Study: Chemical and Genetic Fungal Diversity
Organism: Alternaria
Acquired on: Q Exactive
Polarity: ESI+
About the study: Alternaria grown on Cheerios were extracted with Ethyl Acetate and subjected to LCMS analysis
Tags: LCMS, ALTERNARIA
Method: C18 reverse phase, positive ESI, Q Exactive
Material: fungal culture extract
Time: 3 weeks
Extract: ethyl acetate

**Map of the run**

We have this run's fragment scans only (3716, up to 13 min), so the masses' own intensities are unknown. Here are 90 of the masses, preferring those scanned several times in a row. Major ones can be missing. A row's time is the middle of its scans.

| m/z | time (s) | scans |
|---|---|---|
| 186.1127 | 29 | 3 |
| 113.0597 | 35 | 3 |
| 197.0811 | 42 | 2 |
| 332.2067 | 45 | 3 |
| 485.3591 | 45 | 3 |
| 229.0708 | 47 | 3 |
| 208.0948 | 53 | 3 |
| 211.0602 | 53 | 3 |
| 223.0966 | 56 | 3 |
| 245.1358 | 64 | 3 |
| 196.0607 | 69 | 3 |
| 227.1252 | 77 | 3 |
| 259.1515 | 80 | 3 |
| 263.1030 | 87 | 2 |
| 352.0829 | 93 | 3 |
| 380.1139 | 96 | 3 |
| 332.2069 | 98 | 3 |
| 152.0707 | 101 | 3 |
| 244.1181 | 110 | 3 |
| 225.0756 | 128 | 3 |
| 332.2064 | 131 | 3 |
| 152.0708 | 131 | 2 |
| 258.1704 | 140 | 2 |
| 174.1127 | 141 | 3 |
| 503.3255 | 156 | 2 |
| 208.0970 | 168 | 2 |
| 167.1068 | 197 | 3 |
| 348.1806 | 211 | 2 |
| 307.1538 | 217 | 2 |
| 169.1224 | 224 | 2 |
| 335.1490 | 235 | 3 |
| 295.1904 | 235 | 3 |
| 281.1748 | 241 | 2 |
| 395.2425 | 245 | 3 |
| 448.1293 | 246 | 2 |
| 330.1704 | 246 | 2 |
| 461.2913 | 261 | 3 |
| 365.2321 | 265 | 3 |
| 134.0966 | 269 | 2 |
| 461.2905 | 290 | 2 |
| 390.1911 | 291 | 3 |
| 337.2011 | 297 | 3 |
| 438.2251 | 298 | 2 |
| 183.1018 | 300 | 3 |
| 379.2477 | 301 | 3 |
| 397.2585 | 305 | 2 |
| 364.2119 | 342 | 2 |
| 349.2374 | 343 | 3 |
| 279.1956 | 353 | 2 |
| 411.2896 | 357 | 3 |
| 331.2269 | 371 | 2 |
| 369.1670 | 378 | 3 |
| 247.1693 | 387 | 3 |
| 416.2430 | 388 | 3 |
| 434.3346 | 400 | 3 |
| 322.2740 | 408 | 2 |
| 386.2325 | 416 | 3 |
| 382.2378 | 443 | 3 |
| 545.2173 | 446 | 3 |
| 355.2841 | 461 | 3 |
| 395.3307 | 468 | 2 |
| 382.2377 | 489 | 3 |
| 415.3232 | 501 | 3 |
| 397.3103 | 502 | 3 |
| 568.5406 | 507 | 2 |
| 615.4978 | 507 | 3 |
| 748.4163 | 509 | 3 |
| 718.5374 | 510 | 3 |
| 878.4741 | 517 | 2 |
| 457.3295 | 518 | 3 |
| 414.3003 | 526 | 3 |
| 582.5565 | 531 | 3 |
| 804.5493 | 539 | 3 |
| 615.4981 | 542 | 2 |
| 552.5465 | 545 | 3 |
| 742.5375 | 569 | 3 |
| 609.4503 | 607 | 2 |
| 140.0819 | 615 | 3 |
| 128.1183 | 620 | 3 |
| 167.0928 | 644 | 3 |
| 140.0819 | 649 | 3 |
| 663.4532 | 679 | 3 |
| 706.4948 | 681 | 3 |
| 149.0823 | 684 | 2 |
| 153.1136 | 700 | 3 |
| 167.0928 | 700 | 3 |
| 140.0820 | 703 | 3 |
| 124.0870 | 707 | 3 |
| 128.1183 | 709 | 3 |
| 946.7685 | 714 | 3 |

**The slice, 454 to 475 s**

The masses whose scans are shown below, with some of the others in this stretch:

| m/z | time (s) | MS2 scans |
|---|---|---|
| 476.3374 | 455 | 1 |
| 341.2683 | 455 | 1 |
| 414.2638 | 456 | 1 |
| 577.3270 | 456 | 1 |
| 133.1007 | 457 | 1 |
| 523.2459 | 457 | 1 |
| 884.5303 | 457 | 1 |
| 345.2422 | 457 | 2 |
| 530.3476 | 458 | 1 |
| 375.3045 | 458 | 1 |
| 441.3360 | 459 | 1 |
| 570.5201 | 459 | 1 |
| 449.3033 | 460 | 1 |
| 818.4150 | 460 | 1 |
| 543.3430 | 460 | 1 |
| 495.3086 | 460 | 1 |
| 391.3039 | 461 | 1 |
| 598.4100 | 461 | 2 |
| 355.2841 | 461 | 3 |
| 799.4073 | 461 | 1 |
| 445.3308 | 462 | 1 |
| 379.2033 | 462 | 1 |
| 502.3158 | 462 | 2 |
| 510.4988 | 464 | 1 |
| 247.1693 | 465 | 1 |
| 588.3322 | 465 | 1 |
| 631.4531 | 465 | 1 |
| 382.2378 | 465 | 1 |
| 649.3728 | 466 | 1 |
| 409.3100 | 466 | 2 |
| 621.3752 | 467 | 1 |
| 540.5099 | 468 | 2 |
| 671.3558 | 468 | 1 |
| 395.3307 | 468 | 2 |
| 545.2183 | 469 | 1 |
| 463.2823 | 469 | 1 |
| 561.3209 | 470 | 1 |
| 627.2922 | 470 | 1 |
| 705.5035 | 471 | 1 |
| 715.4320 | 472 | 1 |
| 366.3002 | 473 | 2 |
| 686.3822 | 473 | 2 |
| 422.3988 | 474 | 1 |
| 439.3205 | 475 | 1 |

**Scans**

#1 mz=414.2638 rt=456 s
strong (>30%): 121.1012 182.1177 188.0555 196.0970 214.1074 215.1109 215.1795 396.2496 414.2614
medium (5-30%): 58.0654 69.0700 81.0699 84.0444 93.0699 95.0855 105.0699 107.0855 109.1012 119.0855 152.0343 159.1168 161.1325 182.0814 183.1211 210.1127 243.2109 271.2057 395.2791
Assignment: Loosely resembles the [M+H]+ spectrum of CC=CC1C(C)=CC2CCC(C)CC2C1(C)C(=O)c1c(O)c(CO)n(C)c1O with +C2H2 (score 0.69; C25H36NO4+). Formula candidates: C25H36NO4+ 0.89. Assuming C25H36NO4+: assigned ions: 271.2057 C19H27O+, 243.2109 C18H27+, 215.1795 C16H23+, 214.1074 C10H16NO4+, 210.1127 C11H16NO3+, 196.0970 C10H14NO3+, 182.1177 C10H16NO2+, 182.0814 C9H12NO3+, 161.1325 C12H17+, 159.1168 C12H15+, 152.0343 C7H6NO3+, 119.0855 C9H11+, 109.1012 C8H13+, 107.0855 C8H11+, 105.0699 C8H9+, 95.0855 C7H11+, 93.0699 C7H9+, 84.0444 C4H6NO+, 81.0699 C6H9+, 69.0700 C5H9+, 58.0654 C3H8N+.

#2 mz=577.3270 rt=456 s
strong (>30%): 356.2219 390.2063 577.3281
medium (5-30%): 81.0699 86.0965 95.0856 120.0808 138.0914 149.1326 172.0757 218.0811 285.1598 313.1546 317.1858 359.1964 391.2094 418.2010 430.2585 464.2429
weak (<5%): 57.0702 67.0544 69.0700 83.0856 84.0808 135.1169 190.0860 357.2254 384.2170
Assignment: Formula candidates: C34H45N2O6+ 0.45. By mass alone: 149.1326 C11H17+, 138.0914 C8H12NO+, 135.1169 C10H15+, 120.0808 C8H10N+, 95.0856 C7H11+, 86.0965 C5H12N+, 84.0808 C5H10N+, 83.0856 C6H11+, 81.0699 C6H9+, 69.0700 C5H9+, 67.0544 C5H7+, 57.0702 C4H9+.

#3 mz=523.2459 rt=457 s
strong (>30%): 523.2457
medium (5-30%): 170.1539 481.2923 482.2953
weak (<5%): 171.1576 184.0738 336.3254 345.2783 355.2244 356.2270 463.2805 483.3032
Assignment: The ion is C29H40KO6+. Another ion of the same compound would help confirm this.

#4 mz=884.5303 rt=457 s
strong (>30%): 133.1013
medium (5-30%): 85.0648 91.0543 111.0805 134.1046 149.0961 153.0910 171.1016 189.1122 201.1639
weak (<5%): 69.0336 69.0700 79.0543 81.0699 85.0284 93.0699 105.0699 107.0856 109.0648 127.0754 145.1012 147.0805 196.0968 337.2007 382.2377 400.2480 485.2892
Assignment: Likely formula C24H35NO6 ([2M+NH4]+, ion C48H74N3O12+). Another ion of the same compound would help confirm this. (p = 0.73).
Assigned peaks:
  m/z 400.2480 C24H34NO4+
  m/z 382.2377 C24H32NO3+
  m/z 201.1639 C15H21+
  m/z 189.1122 C9H17O4+
  m/z 171.1016 C9H15O3+
  m/z 153.0910 C9H13O2+
  m/z 149.0961 C10H13O+
  m/z 145.1012 C11H13+
  m/z 127.0754 C7H11O2+
  m/z 111.0805 C7H11O+
  m/z 105.0699 C8H9+
  m/z 91.0543 C7H7+
  m/z 85.0648 C5H9O+

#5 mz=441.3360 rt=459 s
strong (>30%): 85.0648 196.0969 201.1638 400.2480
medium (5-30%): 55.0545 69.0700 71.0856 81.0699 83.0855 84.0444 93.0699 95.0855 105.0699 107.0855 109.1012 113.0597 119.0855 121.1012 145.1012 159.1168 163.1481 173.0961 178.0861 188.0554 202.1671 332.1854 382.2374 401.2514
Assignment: The ion is C29H45O3+. A better scan would help confirm this. (p = 0.91).
Assigned peaks:
  m/z 201.1638 C15H21+
  m/z 173.0961 C12H13O+
  m/z 163.1481 C12H19+
  m/z 159.1168 C12H15+
  m/z 145.1012 C11H13+
  m/z 119.0855 C9H11+
  m/z 113.0597 C6H9O2+
  m/z 109.1012 C8H13+
  m/z 107.0855 C8H11+
  m/z 105.0699 C8H9+
  m/z 95.0855 C7H11+
  m/z 93.0699 C7H9+
  m/z 85.0648 C5H9O+
  m/z 83.0855 C6H11+
  m/z 81.0699 C6H9+
  m/z 71.0856 C5H11+
  m/z 69.0700 C5H9+
  m/z 55.0545 C4H7+

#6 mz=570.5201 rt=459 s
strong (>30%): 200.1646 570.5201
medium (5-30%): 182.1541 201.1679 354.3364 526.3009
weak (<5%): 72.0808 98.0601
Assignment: Formula candidates: C33H68N3O4+ 0.12.

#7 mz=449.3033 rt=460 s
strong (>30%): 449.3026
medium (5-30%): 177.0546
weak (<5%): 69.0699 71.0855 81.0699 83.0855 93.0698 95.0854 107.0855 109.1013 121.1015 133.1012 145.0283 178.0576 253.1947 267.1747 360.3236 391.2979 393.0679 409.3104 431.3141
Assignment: The ion is C28H42NaO3+. (p = 0.91). Class: Steroids and steroid derivatives. Another ion of the same compound would help confirm this.
Assigned peaks:
  m/z 449.3026 C28H42NaO3+ precursor
  m/z 409.3104 C28H41O2+ (loss of HNaO)
  m/z 267.1747 C19H23O+ (loss of C9H19NaO2)
  m/z 177.0546 C10H9O3+
  m/z 145.0283 C9H5O2+
  m/z 95.0854 C7H11+
  m/z 83.0855 C6H11+
  m/z 81.0699 C6H9+
  m/z 69.0699 C5H9+

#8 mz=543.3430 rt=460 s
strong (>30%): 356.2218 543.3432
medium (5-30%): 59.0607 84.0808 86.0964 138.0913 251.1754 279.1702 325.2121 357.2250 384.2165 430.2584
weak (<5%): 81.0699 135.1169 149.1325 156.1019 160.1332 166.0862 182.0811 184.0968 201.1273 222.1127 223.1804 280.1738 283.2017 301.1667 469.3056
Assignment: The ion is C31H47N2O6+. Another ion of the same compound would help confirm this. (p = 0.93).
Assigned peaks:
  m/z 543.3432 C31H47N2O6+ precursor
  m/z 469.3056 C28H41N2O4+ (loss of C3H6O2)
  m/z 430.2584 C25H36NO5+ (loss of C6H11NO)
  m/z 384.2165 C23H30NO4+ (loss of C8H17NO2)
  m/z 356.2218 C22H30NO3+ (loss of C9H17NO3)
  m/z 325.2121 C17H29N2O4+
  m/z 283.2017 C15H27N2O3+
  m/z 279.1702 C15H23N2O3+
  m/z 251.1754 C14H23N2O2+
  m/z 184.0968 C9H14NO3+
  m/z 138.0913 C8H12NO+
  m/z 86.0964 C5H12N+
  m/z 84.0808 C5H10N+
  m/z 59.0607 C2H7N2+

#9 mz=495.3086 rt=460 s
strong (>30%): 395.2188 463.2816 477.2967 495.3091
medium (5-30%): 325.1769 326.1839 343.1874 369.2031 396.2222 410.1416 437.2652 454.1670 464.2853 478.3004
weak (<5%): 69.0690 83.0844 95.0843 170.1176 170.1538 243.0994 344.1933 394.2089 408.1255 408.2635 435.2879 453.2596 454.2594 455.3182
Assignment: Tentative composition C29H44NaO5+. (p = 0.56).
Assigned peaks:
  m/z 495.3091 C29H44NaO5+ precursor
  m/z 477.2967 C29H42NaO4+ (loss of H2O)
  m/z 463.2816 C28H40NaO4+ (loss of CH4O)
  m/z 437.2652 C26H38NaO4+ (loss of C3H6O)
  m/z 395.2188 C23H32NaO4+ (loss of C6H12O)
  m/z 369.2031 C21H30NaO4+ (loss of C8H14O)
  m/z 343.1874 C19H28NaO4+ (loss of C10H16O)
  m/z 325.1769 C19H26NaO3+ (loss of C10H18O2)
  m/z 243.0994 C13H16NaO3+

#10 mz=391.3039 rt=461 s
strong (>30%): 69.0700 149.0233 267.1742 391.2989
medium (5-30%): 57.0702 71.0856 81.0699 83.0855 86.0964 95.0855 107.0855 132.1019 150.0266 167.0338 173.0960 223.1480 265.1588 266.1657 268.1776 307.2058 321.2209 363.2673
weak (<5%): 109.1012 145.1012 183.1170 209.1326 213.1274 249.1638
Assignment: By mass alone: 132.1019 C6H14NO2+, 107.0855 C8H11+, 95.0855 C7H11+, 86.0964 C5H12N+, 83.0855 C6H11+, 81.0699 C6H9+, 71.0856 C5H11+, 69.0700 C5H9+, 57.0702 C4H9+.

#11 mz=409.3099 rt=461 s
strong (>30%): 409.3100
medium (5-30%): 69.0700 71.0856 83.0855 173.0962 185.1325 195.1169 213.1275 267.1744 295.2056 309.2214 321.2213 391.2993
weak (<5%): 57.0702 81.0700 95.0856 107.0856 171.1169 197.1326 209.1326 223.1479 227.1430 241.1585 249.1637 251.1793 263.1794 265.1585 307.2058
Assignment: The ion is C28H41O2+. A better scan would help confirm this. (p = 0.97).
Assigned peaks:
  m/z 409.3100 C28H41O2+ precursor
  m/z 391.2993 C28H39O+ (loss of H2O)
  m/z 321.2213 C23H29O+ (loss of C5H12O)
  m/z 309.2214 C22H29O+ (loss of C6H12O)
  m/z 307.2058 C22H27O+ (loss of C6H14O)
  m/z 295.2056 C21H27O+ (loss of C7H14O)
  m/z 267.1744 C19H23O+ (loss of C9H18O)
  m/z 265.1585 C19H21O+ (loss of C9H20O)
  m/z 263.1794 C20H23+ (loss of C8H18O2)
  m/z 251.1793 C19H23+ (loss of C9H18O2)
  m/z 249.1637 C19H21+ (loss of C9H20O2)
  m/z 241.1585 C17H21O+ (loss of C11H20O)
  m/z 227.1430 C16H19O+ (loss of C12H22O)
  m/z 223.1479 C17H19+ (loss of C11H22O2)
  m/z 213.1275 C15H17O+ (loss of C13H24O)
  m/z 209.1326 C16H17+
  m/z 197.1326 C15H17+
  m/z 195.1169 C15H15+
  m/z 185.1325 C14H17+
  m/z 173.0962 C12H13O+
  m/z 171.1169 C13H15+
  m/z 107.0856 C8H11+
  m/z 95.0856 C7H11+
  m/z 83.0855 C6H11+
  m/z 81.0700 C6H9+
  m/z 71.0856 C5H11+
  m/z 69.0700 C5H9+
  m/z 57.0702 C4H9+

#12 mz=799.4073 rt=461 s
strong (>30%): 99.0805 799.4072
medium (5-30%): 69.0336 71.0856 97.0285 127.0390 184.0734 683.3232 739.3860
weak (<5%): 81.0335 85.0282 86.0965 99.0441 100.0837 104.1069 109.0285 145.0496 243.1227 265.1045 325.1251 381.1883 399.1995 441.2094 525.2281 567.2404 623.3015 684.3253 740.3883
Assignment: Losses from the precursor: C2H4O2 to 739.3860. By mass alone: 145.0496 C6H9O4+, 127.0390 C6H7O3+, 109.0285 C6H5O2+, 99.0805 C6H11O+, 99.0441 C5H7O2+, 97.0285 C5H5O2+, 81.0335 C5H5O+, 71.0856 C5H11+, 69.0336 C4H5O+.

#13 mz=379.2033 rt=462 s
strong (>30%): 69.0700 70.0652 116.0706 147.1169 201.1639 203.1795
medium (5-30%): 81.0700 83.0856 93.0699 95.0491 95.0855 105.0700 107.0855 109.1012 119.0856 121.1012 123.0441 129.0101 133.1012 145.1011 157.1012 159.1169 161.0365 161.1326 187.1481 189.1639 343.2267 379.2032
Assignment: Losses from the precursor: HCl to 343.2267. By mass alone: 161.1326 C12H17+, 159.1169 C12H15+, 157.1012 C12H13+, 145.1011 C11H13+, 123.0441 C7H7O2+, 119.0856 C9H11+, 116.0706 C5H10NO2+, 109.1012 C8H13+, 107.0855 C8H11+, 105.0700 C8H9+, 95.0855 C7H11+, 95.0491 C6H7O+, 93.0699 C7H9+, 83.0856 C6H11+, 81.0700 C6H9+, 70.0652 C4H8N+, 69.0700 C5H9+.

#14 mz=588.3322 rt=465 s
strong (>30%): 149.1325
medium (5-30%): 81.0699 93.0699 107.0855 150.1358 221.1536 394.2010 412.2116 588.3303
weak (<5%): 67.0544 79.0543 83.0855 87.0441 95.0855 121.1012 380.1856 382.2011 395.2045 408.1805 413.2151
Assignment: Tentative composition C36H46NO6+. (p = 0.60).
Assigned peaks:
  m/z 588.3303 C36H46NO6+ precursor
  m/z 412.2116 C24H30NO5+ (loss of C12H16O)
  m/z 394.2010 C24H28NO4+ (loss of C12H18O2)
  m/z 221.1536 C14H21O2+
  m/z 149.1325 C11H17+
  m/z 107.0855 C8H11+
  m/z 93.0699 C7H9+
  m/z 81.0699 C6H9+
  m/z 67.0544 C5H7+

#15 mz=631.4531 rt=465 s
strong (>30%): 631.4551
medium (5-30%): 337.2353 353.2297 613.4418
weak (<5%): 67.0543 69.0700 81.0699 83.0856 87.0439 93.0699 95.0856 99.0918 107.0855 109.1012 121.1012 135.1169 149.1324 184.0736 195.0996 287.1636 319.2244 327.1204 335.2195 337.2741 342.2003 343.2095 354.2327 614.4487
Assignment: Likely formula C36H64O7 ([M+Na]+, ion C36H64NaO7+). A better scan would help confirm this. (p = 0.86).
Assigned peaks:
  m/z 631.4551 C36H64NaO7+ precursor
  m/z 353.2297 C18H34NaO5+
  m/z 343.2095 C16H32NaO6+
  m/z 337.2741 C21H37O3+
  m/z 337.2353 C18H34NaO4+
  m/z 335.2195 C18H32NaO4+
  m/z 319.2244 C18H32NaO3+
  m/z 287.1636 C18H23O3+
  m/z 195.0996 C9H16NaO3+
  m/z 149.1324 C11H17+
  m/z 135.1169 C10H15+
  m/z 109.1012 C8H13+
  m/z 107.0855 C8H11+
  m/z 95.0856 C7H11+
  m/z 93.0699 C7H9+
  m/z 87.0439 C4H7O2+
  m/z 83.0856 C6H11+
  m/z 81.0699 C6H9+
  m/z 69.0700 C5H9+
  m/z 67.0543 C5H7+

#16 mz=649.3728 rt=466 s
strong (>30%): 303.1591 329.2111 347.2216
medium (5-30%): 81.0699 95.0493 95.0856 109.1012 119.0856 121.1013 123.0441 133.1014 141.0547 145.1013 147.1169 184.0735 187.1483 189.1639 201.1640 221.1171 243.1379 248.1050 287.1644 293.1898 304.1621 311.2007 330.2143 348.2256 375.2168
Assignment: By mass alone: 145.1013 C11H13+, 141.0547 C7H9O3+, 123.0441 C7H7O2+, 119.0856 C9H11+, 109.1012 C8H13+, 95.0856 C7H11+, 95.0493 C6H7O+, 81.0699 C6H9+.

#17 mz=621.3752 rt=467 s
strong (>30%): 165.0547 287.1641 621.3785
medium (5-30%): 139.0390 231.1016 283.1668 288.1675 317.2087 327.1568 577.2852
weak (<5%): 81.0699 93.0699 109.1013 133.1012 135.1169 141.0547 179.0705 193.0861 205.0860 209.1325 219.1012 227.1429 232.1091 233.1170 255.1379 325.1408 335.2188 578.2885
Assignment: By mass alone: 139.0390 C7H7O3+.

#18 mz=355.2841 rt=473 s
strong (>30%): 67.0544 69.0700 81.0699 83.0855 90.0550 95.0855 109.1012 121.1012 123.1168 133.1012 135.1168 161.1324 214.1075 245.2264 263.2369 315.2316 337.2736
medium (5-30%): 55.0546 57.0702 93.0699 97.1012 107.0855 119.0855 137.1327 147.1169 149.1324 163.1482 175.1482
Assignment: The ion is C21H39O4+. (p = 1.00).
Assigned peaks:
  m/z 337.2736 C21H37O3+ (loss of H2O)
  m/z 263.2369 C18H31O+ (loss of C3H8O3)
  m/z 245.2264 C18H29+
  m/z 175.1482 C13H19+
  m/z 163.1482 C12H19+ (loss of C9H20O4)
  m/z 161.1324 C12H17+
  m/z 149.1324 C11H17+
  m/z 137.1327 C10H17+
  m/z 135.1168 C10H15+
  m/z 123.1168 C9H15+
  m/z 119.0855 C9H11+
  m/z 109.1012 C8H13+
  m/z 107.0855 C8H11+
  m/z 97.1012 C7H13+
  m/z 95.0855 C7H11+
  m/z 93.0699 C7H9+
  m/z 83.0855 C6H11+
  m/z 81.0699 C6H9+
  m/z 69.0700 C5H9+
  m/z 67.0544 C5H7+
  m/z 57.0702 C4H9+
  m/z 55.0546 C4H7+

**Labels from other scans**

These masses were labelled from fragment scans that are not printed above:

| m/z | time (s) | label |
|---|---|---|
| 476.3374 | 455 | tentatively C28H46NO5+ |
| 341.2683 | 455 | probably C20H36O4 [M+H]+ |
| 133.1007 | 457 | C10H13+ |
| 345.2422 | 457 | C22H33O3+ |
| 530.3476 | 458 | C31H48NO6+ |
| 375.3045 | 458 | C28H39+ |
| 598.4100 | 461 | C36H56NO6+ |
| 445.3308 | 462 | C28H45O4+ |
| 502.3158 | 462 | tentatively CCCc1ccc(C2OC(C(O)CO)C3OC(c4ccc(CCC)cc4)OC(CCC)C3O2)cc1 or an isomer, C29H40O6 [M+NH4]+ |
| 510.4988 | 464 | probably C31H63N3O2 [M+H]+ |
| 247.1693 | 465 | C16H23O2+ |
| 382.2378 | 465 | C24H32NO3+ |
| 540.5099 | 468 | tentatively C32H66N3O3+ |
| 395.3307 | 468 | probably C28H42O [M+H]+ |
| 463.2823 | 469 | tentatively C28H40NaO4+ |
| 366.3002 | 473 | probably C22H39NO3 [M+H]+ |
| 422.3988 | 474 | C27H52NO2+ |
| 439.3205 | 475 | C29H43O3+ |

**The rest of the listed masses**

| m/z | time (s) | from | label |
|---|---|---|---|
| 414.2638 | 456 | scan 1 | unassigned |
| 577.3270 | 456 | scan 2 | unassigned |
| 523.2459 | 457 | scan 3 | probably C29H40KO6+ |
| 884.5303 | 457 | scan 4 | probably C24H35NO6 [2M+NH4]+ |
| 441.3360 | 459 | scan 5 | probably C29H45O3+ |
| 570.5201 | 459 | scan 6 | unassigned |
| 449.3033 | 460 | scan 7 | probably C28H42NaO3+ |
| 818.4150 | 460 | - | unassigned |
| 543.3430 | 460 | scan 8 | probably C31H47N2O6+ |
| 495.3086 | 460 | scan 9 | tentatively C29H44NaO5+ |
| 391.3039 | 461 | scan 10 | unassigned |
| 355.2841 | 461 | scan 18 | C21H39O4+ |
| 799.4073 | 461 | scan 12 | unassigned |
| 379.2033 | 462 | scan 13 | unassigned |
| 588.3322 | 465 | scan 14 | tentatively C36H46NO6+ |
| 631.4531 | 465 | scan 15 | probably C36H64O7 [M+Na]+ |
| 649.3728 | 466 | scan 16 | unassigned |
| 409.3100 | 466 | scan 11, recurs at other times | probably C28H41O2+ (perhaps background, or a peak's tail) |
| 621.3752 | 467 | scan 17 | unassigned |
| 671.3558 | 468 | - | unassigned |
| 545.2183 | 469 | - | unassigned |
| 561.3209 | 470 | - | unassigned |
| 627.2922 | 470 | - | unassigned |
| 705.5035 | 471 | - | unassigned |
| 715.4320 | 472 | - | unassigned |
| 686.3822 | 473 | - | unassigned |